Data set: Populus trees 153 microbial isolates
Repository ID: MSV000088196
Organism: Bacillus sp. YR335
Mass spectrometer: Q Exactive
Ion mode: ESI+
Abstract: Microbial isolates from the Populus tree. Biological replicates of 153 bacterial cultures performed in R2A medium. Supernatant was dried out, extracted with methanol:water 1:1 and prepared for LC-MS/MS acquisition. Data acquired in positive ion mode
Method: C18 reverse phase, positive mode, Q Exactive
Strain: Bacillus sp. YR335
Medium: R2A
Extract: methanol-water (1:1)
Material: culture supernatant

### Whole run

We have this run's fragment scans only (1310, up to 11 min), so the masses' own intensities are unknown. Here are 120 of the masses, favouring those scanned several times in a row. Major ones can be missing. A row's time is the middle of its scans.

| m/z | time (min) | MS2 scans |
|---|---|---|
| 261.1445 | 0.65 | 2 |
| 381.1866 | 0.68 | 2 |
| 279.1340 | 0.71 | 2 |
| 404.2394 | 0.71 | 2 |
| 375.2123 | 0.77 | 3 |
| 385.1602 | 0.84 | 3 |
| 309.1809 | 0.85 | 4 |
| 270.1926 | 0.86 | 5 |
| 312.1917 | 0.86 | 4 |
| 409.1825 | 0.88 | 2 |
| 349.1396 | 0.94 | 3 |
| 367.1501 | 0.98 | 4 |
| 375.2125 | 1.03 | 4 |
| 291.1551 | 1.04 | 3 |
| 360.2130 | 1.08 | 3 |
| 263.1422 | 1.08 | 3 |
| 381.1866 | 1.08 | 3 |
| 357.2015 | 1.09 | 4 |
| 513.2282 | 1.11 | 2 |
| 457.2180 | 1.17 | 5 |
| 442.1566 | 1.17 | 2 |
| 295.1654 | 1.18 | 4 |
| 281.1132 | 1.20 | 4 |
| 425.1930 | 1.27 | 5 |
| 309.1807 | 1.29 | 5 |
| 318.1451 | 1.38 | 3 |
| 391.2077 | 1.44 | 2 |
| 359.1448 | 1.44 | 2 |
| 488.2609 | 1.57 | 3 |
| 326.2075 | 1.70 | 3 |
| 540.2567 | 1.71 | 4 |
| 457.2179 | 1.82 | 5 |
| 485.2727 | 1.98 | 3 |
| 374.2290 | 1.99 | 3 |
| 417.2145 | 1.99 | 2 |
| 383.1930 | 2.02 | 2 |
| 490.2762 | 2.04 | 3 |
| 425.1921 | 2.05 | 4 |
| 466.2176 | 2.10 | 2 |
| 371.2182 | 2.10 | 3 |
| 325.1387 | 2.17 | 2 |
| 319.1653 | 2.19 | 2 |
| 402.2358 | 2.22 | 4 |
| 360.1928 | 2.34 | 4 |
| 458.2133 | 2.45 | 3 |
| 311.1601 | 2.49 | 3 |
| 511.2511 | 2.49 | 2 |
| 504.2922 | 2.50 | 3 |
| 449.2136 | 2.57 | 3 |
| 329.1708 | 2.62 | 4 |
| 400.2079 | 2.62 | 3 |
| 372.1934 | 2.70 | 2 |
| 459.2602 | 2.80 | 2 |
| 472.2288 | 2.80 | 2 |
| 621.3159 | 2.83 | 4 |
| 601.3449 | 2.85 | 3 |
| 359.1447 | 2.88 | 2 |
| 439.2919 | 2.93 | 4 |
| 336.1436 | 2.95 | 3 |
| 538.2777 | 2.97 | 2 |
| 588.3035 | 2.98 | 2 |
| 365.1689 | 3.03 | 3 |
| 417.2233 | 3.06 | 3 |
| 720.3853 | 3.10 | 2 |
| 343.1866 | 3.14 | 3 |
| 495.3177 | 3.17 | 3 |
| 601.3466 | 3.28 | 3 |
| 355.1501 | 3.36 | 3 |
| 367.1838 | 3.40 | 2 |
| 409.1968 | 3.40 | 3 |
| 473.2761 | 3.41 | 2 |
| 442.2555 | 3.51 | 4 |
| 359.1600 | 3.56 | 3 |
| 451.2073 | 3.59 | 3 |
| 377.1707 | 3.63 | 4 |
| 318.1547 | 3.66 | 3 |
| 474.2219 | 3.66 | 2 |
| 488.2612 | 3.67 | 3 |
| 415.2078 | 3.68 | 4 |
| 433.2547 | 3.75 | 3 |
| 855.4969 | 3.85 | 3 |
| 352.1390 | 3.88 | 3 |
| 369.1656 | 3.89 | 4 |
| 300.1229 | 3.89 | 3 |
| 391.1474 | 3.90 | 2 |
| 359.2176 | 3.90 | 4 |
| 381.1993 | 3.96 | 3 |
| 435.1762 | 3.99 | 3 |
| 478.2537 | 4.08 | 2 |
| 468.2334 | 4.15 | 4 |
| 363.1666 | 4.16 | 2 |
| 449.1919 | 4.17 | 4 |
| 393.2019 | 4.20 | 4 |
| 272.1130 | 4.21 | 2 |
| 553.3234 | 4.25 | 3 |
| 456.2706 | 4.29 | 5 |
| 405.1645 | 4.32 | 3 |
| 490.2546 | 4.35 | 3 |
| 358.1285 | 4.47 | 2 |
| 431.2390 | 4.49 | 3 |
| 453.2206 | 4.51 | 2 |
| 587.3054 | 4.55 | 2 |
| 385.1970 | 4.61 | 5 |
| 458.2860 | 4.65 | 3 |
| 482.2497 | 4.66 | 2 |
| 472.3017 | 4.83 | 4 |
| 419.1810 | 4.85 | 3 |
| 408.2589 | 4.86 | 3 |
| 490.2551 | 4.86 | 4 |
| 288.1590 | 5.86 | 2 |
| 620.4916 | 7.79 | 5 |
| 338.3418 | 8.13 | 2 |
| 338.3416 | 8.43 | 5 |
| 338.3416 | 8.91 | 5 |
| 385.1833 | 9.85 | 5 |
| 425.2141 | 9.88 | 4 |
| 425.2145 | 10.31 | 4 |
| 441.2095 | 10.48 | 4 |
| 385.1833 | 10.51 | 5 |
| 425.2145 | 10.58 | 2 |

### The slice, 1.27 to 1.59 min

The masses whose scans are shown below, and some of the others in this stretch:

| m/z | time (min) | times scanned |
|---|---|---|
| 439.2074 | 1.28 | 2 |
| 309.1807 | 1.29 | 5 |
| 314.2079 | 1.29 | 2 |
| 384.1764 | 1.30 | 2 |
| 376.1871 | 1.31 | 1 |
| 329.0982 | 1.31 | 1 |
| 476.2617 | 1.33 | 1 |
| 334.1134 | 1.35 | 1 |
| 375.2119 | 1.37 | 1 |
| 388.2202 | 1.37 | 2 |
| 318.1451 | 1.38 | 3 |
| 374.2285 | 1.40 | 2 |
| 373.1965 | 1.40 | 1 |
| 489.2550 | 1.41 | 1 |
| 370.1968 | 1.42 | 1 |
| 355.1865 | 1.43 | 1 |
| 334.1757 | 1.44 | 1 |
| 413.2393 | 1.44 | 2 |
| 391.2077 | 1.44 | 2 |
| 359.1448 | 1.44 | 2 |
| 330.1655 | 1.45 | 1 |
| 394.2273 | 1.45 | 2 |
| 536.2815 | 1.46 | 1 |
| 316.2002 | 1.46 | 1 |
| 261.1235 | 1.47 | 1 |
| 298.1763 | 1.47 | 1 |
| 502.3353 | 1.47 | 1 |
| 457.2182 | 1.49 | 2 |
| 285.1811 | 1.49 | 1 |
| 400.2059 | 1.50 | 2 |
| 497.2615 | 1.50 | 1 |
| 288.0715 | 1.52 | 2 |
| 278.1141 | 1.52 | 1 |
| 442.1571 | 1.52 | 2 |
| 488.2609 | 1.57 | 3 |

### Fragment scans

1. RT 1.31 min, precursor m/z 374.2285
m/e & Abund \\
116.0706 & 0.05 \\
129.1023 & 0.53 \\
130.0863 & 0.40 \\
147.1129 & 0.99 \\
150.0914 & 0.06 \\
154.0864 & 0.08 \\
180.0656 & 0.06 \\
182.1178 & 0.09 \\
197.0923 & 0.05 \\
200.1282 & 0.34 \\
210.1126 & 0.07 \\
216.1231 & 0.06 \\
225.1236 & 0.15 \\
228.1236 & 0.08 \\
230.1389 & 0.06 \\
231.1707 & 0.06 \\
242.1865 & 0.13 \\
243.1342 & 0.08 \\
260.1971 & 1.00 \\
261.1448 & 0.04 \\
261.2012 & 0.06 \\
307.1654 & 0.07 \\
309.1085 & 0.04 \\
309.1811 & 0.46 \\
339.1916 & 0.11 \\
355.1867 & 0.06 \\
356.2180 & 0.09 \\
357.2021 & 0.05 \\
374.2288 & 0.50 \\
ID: Ion C17H32N3O6+, likely [M+H]+ of C17H31N3O6; structure open. (p = 0.97).
Annotated peaks: 374.2288 precursor; 357.2021 C17H29N2O6+ loss of NH3; 356.2180 C17H30N3O5+ loss of H2O; 339.1916 C17H27N2O5+ loss of H2O + NH3; 309.1811 C16H25N2O4+; 307.1654 C16H23N2O4+; 261.1448 C11H21N2O5+; 260.1971 C12H26N3O3+; 243.1342 C11H19N2O4+; 242.1865 C12H24N3O2+; 231.1707 C11H23N2O3+; 230.1389 C11H20NO4+; 228.1236 C11H18NO4+; 225.1236 C11H17N2O3+; 216.1231 C10H18NO4+; 210.1126 C11H16NO3+; 200.1282 C10H18NO3+; 197.0923 C9H13N2O3+; 182.1178 C10H16NO2+; 180.0656 C9H10NO3+; 154.0864 C8H12NO2+; 150.0914 C9H12NO+; 147.1129 C6H15N2O2+; 130.0863 C6H12NO2+; 116.0706 C5H10NO2+

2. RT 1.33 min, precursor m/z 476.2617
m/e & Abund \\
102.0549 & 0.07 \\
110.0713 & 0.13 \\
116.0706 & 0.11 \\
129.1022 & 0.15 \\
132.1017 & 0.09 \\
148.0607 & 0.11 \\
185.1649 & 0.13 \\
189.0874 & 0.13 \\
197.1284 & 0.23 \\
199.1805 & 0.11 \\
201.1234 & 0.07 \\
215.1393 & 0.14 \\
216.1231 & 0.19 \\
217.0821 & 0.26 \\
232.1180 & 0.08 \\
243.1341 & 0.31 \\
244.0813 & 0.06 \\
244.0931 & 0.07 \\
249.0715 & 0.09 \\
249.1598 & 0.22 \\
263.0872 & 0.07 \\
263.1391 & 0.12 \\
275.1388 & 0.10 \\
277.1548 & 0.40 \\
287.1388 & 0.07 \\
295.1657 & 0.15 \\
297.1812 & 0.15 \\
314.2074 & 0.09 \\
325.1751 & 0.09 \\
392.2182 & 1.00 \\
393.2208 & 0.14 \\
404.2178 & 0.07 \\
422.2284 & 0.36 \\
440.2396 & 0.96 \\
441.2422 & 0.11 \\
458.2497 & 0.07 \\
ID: Precursor loses 2 H2O to 440.2396. Small ions: 148.0607 C5H10NO4+, 132.1017 C6H14NO2+, 116.0706 C5H10NO2+, 110.0713 C5H8N3+, 102.0549 C4H8NO2+. Candidate ion formulas, none certain: C22H34N7O5+ 0.14.

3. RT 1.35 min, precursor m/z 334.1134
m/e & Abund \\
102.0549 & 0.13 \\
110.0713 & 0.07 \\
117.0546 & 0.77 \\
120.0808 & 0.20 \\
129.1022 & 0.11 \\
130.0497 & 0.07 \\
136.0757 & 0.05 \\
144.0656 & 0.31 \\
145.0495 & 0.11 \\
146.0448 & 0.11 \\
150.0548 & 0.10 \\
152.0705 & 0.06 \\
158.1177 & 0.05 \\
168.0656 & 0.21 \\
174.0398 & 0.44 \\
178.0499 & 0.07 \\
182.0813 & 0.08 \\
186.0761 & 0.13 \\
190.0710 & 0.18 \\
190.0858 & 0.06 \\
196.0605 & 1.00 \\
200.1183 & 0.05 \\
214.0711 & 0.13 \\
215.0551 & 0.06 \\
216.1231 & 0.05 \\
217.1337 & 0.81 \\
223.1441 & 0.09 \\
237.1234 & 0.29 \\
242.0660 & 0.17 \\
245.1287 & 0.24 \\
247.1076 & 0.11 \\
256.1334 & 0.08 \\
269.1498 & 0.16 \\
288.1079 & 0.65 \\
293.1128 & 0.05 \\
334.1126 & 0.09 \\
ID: Ion C13H20NO9+, likely [M+H]+ of C13H19NO9; structure open. (p = 0.84).
Annotated peaks: 334.1126 precursor; 288.1079 C12H18NO7+ loss of CH2O2; 242.0660 C10H12NO6+ loss of C3H8O3; 216.1231 C10H18NO4+; 215.0551 C9H11O6+; 214.0711 C9H12NO5+; 196.0605 C9H10NO4+; 190.0858 C11H12NO2+; 190.0710 C7H12NO5+; 186.0761 C8H12NO4+; 182.0813 C9H12NO3+; 178.0499 C9H8NO3+; 174.0398 C6H8NO5+; 168.0656 C8H10NO3+; 158.1177 C8H16NO2+; 152.0705 C8H10NO2+; 150.0548 C8H8NO2+; 146.0448 C5H8NO4+; 145.0495 C6H9O4+; 144.0656 C6H10NO3+; 136.0757 C8H10NO+; 130.0497 C5H8NO3+; 117.0546 C5H9O3+; 102.0549 C4H8NO2+

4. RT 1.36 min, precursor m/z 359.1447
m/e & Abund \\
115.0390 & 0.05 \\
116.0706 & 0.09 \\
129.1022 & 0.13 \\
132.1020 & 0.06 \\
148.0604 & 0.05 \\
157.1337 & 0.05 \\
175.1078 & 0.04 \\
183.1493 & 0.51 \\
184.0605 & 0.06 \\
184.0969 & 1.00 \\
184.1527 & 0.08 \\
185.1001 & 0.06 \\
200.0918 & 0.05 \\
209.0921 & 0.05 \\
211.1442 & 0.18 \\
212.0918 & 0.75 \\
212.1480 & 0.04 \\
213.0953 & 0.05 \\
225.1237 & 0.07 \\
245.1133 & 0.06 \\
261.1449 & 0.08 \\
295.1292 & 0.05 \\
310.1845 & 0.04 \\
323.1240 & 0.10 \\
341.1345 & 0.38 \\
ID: Ion C15H23N2O8+, likely [M+H]+ of C15H22N2O8; structure open. (p = 0.98).
Annotated peaks: 341.1345 C15H21N2O7+ loss of H2O; 323.1240 C15H19N2O6+ loss of 2 H2O; 295.1292 C14H19N2O5+ loss of CH2O2 + H2O; 261.1449 C11H21N2O5+ loss of C4H2O3; 245.1133 C10H17N2O5+; 225.1237 C11H17N2O3+; 212.0918 C10H14NO4+; 211.1442 C11H19N2O2+; 209.0921 C10H13N2O3+; 200.0918 C9H14NO4+; 184.0969 C9H14NO3+; 184.0605 C8H10NO4+; 183.1493 C10H19N2O+; 175.1078 C7H15N2O3+; 157.1337 C8H17N2O+; 148.0604 C5H10NO4+; 132.1020 C6H14NO2+; 116.0706 C5H10NO2+; 115.0390 C5H7O3+

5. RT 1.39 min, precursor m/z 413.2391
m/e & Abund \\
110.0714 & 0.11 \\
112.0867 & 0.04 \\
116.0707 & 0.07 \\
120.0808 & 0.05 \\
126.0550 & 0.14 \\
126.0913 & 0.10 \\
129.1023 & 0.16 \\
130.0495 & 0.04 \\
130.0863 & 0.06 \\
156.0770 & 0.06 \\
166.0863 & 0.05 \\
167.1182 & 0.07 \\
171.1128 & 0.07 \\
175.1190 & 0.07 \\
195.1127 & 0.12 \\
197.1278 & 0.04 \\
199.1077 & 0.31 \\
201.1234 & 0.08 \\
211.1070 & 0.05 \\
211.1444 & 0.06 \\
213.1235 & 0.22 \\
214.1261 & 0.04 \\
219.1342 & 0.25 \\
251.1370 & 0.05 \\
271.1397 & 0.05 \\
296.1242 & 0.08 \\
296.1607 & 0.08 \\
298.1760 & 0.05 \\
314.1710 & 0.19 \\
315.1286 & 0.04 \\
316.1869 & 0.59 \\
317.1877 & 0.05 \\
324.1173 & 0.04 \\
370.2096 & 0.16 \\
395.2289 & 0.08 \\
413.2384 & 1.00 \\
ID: Ion C19H33N4O6+, likely [M+H]+ of C19H32N4O6; structure open. (p = 0.95).
Annotated peaks: 413.2384 precursor; 395.2289 C19H31N4O5+ loss of H2O; 370.2096 C18H30N2O6+•; 316.1869 C14H26N3O5+ loss of C5H7NO; 314.1710 C14H24N3O5+ loss of C5H9NO; 298.1760 C14H24N3O4+; 296.1607 C14H22N3O4+; 296.1242 C13H18N3O5+; 271.1397 C11H19N4O4+; 219.1342 C9H19N2O4+; 213.1235 C10H17N2O3+; 211.1444 C11H19N2O2+; 211.1070 C10H15N2O3+; 201.1234 C9H17N2O3+; 199.1077 C9H15N2O3+; 197.1278 C10H17N2O2+; 195.1127 C10H15N2O2+; 175.1190 C6H15N4O2+; 171.1128 C8H15N2O2+; 167.1182 C9H15N2O+; 166.0863 C9H12NO2+; 156.0770 C6H10N3O2+; 130.0863 C6H12NO2+; 130.0495 C5H8NO3+; 126.0913 C7H12NO+; 126.0550 C6H8NO2+; 116.0707 C5H10NO2+; 112.0867 C5H10N3+; 110.0714 C5H8N3+
Candidates for C19H32N4O6 [M+H]+, with the chance of each: CC(C)C(NC(=O)C(NC(=O)C1CCCN1C(=O)C1CCCN1)C(C)O)C(=O)O (in silico) 20%; not listed 80%

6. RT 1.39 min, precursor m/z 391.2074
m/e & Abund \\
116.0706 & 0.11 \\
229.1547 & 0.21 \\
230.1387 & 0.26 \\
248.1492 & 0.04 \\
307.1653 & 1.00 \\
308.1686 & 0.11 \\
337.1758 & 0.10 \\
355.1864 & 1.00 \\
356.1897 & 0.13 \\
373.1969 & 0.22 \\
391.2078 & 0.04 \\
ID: Ion C17H31N2O8+, likely [M+H]+ of C17H30N2O8; structure open. (p = 0.97).
Annotated peaks: 391.2078 precursor; 373.1969 C17H29N2O7+ loss of H2O; 355.1864 C17H27N2O6+ loss of 2 H2O; 337.1758 C17H25N2O5+ loss of 3 H2O; 307.1653 C16H23N2O4+; 248.1492 C11H22NO5+; 230.1387 C11H20NO4+; 229.1547 C11H21N2O3+; 116.0706 C5H10NO2+
Candidates for C17H30N2O8 [M+H]+, with the chance of each: CC(C)CC(NCC(=O)C(O)C(O)C(O)CO)C(=O)N1CCCC1C(=O)O (in silico) 15%; not listed 85%

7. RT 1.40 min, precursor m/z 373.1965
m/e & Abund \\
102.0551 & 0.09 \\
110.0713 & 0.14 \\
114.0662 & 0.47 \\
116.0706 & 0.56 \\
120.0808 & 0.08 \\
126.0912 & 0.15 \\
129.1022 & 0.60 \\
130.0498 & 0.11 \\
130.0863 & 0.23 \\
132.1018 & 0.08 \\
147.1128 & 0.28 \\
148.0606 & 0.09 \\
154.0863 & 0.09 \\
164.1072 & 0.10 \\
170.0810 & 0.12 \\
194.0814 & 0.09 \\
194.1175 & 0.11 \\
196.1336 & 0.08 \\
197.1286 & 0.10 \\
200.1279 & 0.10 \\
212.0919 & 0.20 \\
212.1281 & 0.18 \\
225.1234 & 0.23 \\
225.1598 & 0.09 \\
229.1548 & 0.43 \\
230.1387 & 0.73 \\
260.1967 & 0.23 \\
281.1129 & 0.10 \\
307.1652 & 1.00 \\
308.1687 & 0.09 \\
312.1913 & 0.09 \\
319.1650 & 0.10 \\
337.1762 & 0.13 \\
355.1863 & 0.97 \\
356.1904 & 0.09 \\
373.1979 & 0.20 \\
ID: Appears at about the same time as scan 6, and the two masses fit one molecule, C17H30N2O8, as [M+H]+ there and [M+H-H2O]+ here. The ion is then C17H29N2O7+.
Annotated peaks: 373.1979 precursor; 355.1863 C17H27N2O6+ loss of H2O; 337.1762 C17H25N2O5+ loss of 2 H2O; 319.1650 C17H23N2O4+ loss of 3 H2O; 307.1652 C16H23N2O4+; 230.1387 C11H20NO4+; 229.1548 C11H21N2O3+; 225.1598 C12H21N2O2+; 225.1234 C11H17N2O3+; 212.1281 C11H18NO3+; 212.0919 C10H14NO4+; 200.1279 C10H18NO3+; 197.1286 C10H17N2O2+; 196.1336 C11H18NO2+; 194.1175 C11H16NO2+; 194.0814 C10H12NO3+; 170.0810 C8H12NO3+; 164.1072 C10H14NO+; 154.0863 C8H12NO2+; 148.0606 C5H10NO4+; 147.1128 C6H15N2O2+; 132.1018 C6H14NO2+; 130.0863 C6H12NO2+; 130.0498 C5H8NO3+; 126.0912 C7H12NO+; 116.0706 C5H10NO2+; 102.0551 C4H8NO2+

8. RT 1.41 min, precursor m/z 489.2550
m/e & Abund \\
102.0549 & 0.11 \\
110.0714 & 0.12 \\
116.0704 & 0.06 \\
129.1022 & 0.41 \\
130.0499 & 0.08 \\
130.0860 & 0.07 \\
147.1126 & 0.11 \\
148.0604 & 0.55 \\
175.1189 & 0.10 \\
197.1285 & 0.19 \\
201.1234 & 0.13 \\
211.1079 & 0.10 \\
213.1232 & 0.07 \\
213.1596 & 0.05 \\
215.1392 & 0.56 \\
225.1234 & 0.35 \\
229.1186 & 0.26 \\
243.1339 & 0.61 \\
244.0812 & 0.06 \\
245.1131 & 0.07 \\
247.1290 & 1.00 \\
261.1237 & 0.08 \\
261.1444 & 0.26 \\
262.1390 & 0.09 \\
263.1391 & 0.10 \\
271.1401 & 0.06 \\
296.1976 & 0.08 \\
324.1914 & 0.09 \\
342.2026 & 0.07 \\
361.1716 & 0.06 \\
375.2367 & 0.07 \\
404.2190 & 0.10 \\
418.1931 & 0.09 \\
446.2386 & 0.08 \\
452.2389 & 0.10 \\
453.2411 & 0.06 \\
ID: Ion C21H37N4O9+, likely [M+H]+ of C21H36N4O9; structure open. (p = 0.97). Class: Polypeptides.
Annotated peaks: 361.1716 C14H25N4O7+; 342.2026 C16H28N3O5+; 324.1914 C16H26N3O4+; 296.1976 C15H26N3O3+; 271.1401 C11H19N4O4+; 263.1391 C14H19N2O3+; 262.1390 C10H20N3O5+; 261.1444 C11H21N2O5+; 261.1237 C14H17N2O3+; 247.1290 C10H19N2O5+; 245.1131 C10H17N2O5+; 244.0812 C10H14NO6+; 243.1339 C11H19N2O4+; 229.1186 C10H17N2O4+; 225.1234 C11H17N2O3+; 215.1392 C10H19N2O3+; 213.1596 C11H21N2O2+; 213.1232 C10H17N2O3+; 211.1079 C10H15N2O3+; 201.1234 C9H17N2O3+; 197.1285 C10H17N2O2+; 175.1189 C6H15N4O2+; 148.0604 C5H10NO4+; 147.1126 C6H15N2O2+; 130.0860 C6H12NO2+; 130.0499 C5H8NO3+; 116.0704 C5H10NO2+; 110.0714 C5H8N3+; 102.0549 C4H8NO2+

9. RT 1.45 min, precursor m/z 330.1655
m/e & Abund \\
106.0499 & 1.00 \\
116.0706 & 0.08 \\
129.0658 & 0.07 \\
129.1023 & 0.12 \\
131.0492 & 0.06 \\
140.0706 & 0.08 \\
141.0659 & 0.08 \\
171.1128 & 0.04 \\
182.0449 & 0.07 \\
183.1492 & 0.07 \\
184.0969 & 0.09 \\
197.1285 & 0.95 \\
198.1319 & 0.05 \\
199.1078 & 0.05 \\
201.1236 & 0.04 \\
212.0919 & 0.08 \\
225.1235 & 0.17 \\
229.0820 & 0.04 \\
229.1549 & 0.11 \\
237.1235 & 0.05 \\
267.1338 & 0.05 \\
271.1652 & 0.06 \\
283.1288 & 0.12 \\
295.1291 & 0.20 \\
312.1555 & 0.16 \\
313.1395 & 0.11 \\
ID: Ion C14H24N3O6+, likely [M+H]+ of C14H23N3O6; structure open. (p = 0.84).
Annotated peaks: 313.1395 C14H21N2O6+ loss of NH3; 312.1555 C14H22N3O5+ loss of H2O; 295.1291 C14H19N2O5+ loss of H2O + NH3; 283.1288 C13H19N2O5+ loss of CH5NO; 271.1652 C13H23N2O4+ loss of CHNO2; 267.1338 C13H19N2O4+ loss of CH5NO2; 237.1235 C12H17N2O3+ loss of C2H7NO3; 229.1549 C11H21N2O3+; 229.0820 C9H13N2O5+; 225.1235 C11H17N2O3+; 212.0919 C10H14NO4+; 201.1236 C9H17N2O3+; 199.1078 C9H15N2O3+; 197.1285 C10H17N2O2+; 184.0969 C9H14NO3+; 183.1492 C10H19N2O+; 182.0449 C8H8NO4+; 171.1128 C8H15N2O2+; 141.0659 C6H9N2O2+; 140.0706 C7H10NO2+; 131.0492 C9H7O+; 129.0658 C5H9N2O2+; 116.0706 C5H10NO2+; 106.0499 C3H8NO3+

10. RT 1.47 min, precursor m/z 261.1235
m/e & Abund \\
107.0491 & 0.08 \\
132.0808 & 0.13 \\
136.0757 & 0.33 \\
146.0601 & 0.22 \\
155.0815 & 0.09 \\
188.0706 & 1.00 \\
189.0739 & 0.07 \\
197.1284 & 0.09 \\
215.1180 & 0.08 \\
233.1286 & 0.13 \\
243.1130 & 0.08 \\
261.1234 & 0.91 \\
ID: The ion is C14H17N2O3+. (p = 1.00). Class: Indoles and derivatives.
Annotated peaks: 261.1234 precursor; 243.1130 C14H15N2O2+ loss of H2O; 233.1286 C13H17N2O2+ loss of CO; 215.1180 C13H15N2O+ loss of CH2O2; 188.0706 C11H10NO2+ loss of C3H7NO; 155.0815 C7H11N2O2+; 146.0601 C9H8NO+; 136.0757 C8H10NO+; 132.0808 C9H10N+; 107.0491 C7H7O+

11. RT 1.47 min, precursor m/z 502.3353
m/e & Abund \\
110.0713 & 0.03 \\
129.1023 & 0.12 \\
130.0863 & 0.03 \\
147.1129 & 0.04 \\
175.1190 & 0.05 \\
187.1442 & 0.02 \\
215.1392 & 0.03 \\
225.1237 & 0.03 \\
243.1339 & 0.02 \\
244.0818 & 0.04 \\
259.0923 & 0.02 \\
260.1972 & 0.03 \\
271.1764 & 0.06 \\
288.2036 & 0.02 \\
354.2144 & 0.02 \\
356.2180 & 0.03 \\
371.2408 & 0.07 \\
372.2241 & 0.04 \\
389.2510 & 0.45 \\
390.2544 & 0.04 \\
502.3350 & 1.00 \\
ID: Ion C22H44N7O6+, likely [M+H]+ of C22H43N7O6; structure open. (p = 0.97).
Annotated peaks: 502.3350 precursor; 389.2510 C16H33N6O5+; 372.2241 C16H30N5O5+; 371.2408 C16H31N6O4+; 356.2180 C17H30N3O5+; 354.2144 C16H28N5O4+; 288.2036 C12H26N5O3+; 271.1764 C12H23N4O3+; 260.1972 C12H26N3O3+; 259.0923 C10H15N2O6+; 244.0818 C10H14NO6+; 243.1339 C11H19N2O4+; 225.1237 C11H17N2O3+; 215.1392 C10H19N2O3+; 187.1442 C9H19N2O2+; 175.1190 C6H15N4O2+; 147.1129 C6H15N2O2+; 130.0863 C6H12NO2+; 110.0713 C5H8N3+

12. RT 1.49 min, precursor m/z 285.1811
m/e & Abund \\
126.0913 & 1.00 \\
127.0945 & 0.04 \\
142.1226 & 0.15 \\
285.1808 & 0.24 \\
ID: Ion C14H25N2O4+, likely [M+H]+ of C14H24N2O4; structure open. (p = 0.95).
Annotated peaks: 285.1808 precursor; 142.1226 C8H16NO+; 126.0913 C7H12NO+

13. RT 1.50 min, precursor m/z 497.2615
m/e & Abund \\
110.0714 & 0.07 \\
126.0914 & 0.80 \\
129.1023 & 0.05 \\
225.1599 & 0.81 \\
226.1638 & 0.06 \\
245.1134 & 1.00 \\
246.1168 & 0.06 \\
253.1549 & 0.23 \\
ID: Tentative composition C23H37N4O8+. This ion alone may not settle the call. (p = 0.58).
Annotated peaks: 253.1549 C13H21N2O3+; 245.1134 C10H17N2O5+; 225.1599 C12H21N2O2+; 126.0914 C7H12NO+; 110.0714 C5H8N3+

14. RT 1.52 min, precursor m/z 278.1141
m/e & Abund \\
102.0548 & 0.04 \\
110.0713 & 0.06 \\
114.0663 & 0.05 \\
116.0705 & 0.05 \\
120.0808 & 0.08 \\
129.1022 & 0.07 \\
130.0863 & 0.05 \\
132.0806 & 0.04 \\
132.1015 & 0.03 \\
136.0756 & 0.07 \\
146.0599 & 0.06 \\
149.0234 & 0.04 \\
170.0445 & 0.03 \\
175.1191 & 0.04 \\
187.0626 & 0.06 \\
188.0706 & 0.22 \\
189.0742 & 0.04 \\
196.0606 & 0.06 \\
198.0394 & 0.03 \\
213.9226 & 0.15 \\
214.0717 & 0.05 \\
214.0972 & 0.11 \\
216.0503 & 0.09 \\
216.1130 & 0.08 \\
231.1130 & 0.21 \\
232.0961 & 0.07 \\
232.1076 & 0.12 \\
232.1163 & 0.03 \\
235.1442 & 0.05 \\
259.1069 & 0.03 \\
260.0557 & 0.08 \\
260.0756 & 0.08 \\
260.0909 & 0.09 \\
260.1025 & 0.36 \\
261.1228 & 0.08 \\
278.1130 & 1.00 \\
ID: Tentative composition C13H16N3O4+. (p = 0.70).
Annotated peaks: 278.1130 precursor; 260.1025 C13H14N3O3+ loss of H2O; 232.1076 C12H14N3O2+ loss of CH2O2; 216.1130 C12H14N3O+ loss of CH2O3; 214.0972 C12H12N3O+ loss of CH2O2 + H2O; 196.0606 C9H10NO4+ loss of C4H6N2; 188.0706 C11H10NO2+ loss of C2H6N2O2; 187.0626 C11H9NO2+•; 170.0445 C7H8NO4+; 149.0234 C8H5O3+; 146.0599 C9H8NO+; 136.0756 C8H10NO+; 132.0806 C9H10N+; 130.0863 C6H12NO2+; 116.0705 C5H10NO2+; 114.0663 C4H8N3O+; 110.0713 C5H8N3+; 102.0548 C4H8NO2+

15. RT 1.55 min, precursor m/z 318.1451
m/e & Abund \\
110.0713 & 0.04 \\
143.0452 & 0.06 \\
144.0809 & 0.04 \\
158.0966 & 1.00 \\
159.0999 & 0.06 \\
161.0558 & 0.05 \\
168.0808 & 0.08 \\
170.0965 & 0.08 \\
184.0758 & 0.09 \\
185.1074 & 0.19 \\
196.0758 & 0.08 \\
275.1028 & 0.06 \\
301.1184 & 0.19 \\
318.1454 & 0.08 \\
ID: Ion C16H20N3O4+, likely [M+H]+ of C16H19N3O4; structure open. (p = 0.99).
Annotated peaks: 318.1454 precursor; 301.1184 C16H17N2O4+ loss of NH3; 275.1028 C14H15N2O4+ loss of C2H5N; 196.0758 C13H10NO+; 185.1074 C12H13N2+; 184.0758 C12H10NO+; 170.0965 C12H12N+; 168.0808 C12H10N+; 161.0558 C5H9N2O4+; 158.0966 C11H12N+; 144.0809 C10H10N+; 143.0452 C5H7N2O3+; 110.0713 C5H8N3+
Candidates for C16H19N3O4 [M+H]+, with the chance of each: CC1NC(C(=O)NC(CO)C(=O)O)Cc2c1[nH]c1ccccc21 (in silico) 14%; not listed 86%

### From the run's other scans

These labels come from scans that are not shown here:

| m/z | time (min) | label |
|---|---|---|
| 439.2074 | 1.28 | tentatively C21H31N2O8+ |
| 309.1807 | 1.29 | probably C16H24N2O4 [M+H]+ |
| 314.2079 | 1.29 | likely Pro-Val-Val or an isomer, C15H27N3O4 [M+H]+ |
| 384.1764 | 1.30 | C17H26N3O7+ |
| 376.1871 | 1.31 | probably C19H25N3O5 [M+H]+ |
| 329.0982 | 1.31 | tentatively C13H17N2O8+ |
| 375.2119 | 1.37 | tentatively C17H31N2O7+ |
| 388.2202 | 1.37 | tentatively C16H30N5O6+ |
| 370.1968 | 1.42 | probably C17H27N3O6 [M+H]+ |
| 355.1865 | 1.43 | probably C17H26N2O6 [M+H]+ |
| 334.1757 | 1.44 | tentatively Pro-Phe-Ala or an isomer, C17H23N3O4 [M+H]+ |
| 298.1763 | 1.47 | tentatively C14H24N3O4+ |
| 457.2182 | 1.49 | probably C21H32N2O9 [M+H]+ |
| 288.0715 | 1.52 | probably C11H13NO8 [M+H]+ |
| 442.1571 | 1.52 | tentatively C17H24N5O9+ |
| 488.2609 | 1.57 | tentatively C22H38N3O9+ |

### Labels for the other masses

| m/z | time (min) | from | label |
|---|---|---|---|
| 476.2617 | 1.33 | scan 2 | unassigned |
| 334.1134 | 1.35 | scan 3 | probably C13H19NO9 [M+H]+ |
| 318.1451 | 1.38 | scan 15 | probably C16H19N3O4 [M+H]+ |
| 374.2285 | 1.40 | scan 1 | probably C17H31N3O6 [M+H]+ |
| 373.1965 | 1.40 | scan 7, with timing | probably [M+H-H2O]+ of the molecule that gives 391.2077 (C17H30N2O8) |
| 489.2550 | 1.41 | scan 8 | probably C21H36N4O9 [M+H]+ |
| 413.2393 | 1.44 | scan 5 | probably C19H32N4O6 [M+H]+ |
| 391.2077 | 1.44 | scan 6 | probably C17H30N2O8 [M+H]+ |
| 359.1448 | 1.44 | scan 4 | probably C15H22N2O8 [M+H]+ |
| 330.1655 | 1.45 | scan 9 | probably C14H23N3O6 [M+H]+ |
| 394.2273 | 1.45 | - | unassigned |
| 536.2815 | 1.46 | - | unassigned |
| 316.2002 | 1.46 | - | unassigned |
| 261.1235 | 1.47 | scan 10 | C14H17N2O3+ |
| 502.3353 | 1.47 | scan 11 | probably C22H43N7O6 [M+H]+ |
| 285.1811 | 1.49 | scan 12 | probably C14H24N2O4 [M+H]+ |
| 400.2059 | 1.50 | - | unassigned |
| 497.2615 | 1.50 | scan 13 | tentatively C23H37N4O8+ |
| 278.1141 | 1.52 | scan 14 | tentatively C13H16N3O4+ |

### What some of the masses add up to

- At 1.44 min, 2 masses probably come from one molecule, C17H30N2O8: 391.2077 [M+H]+ and 373.1965 [M+H-H2O]+.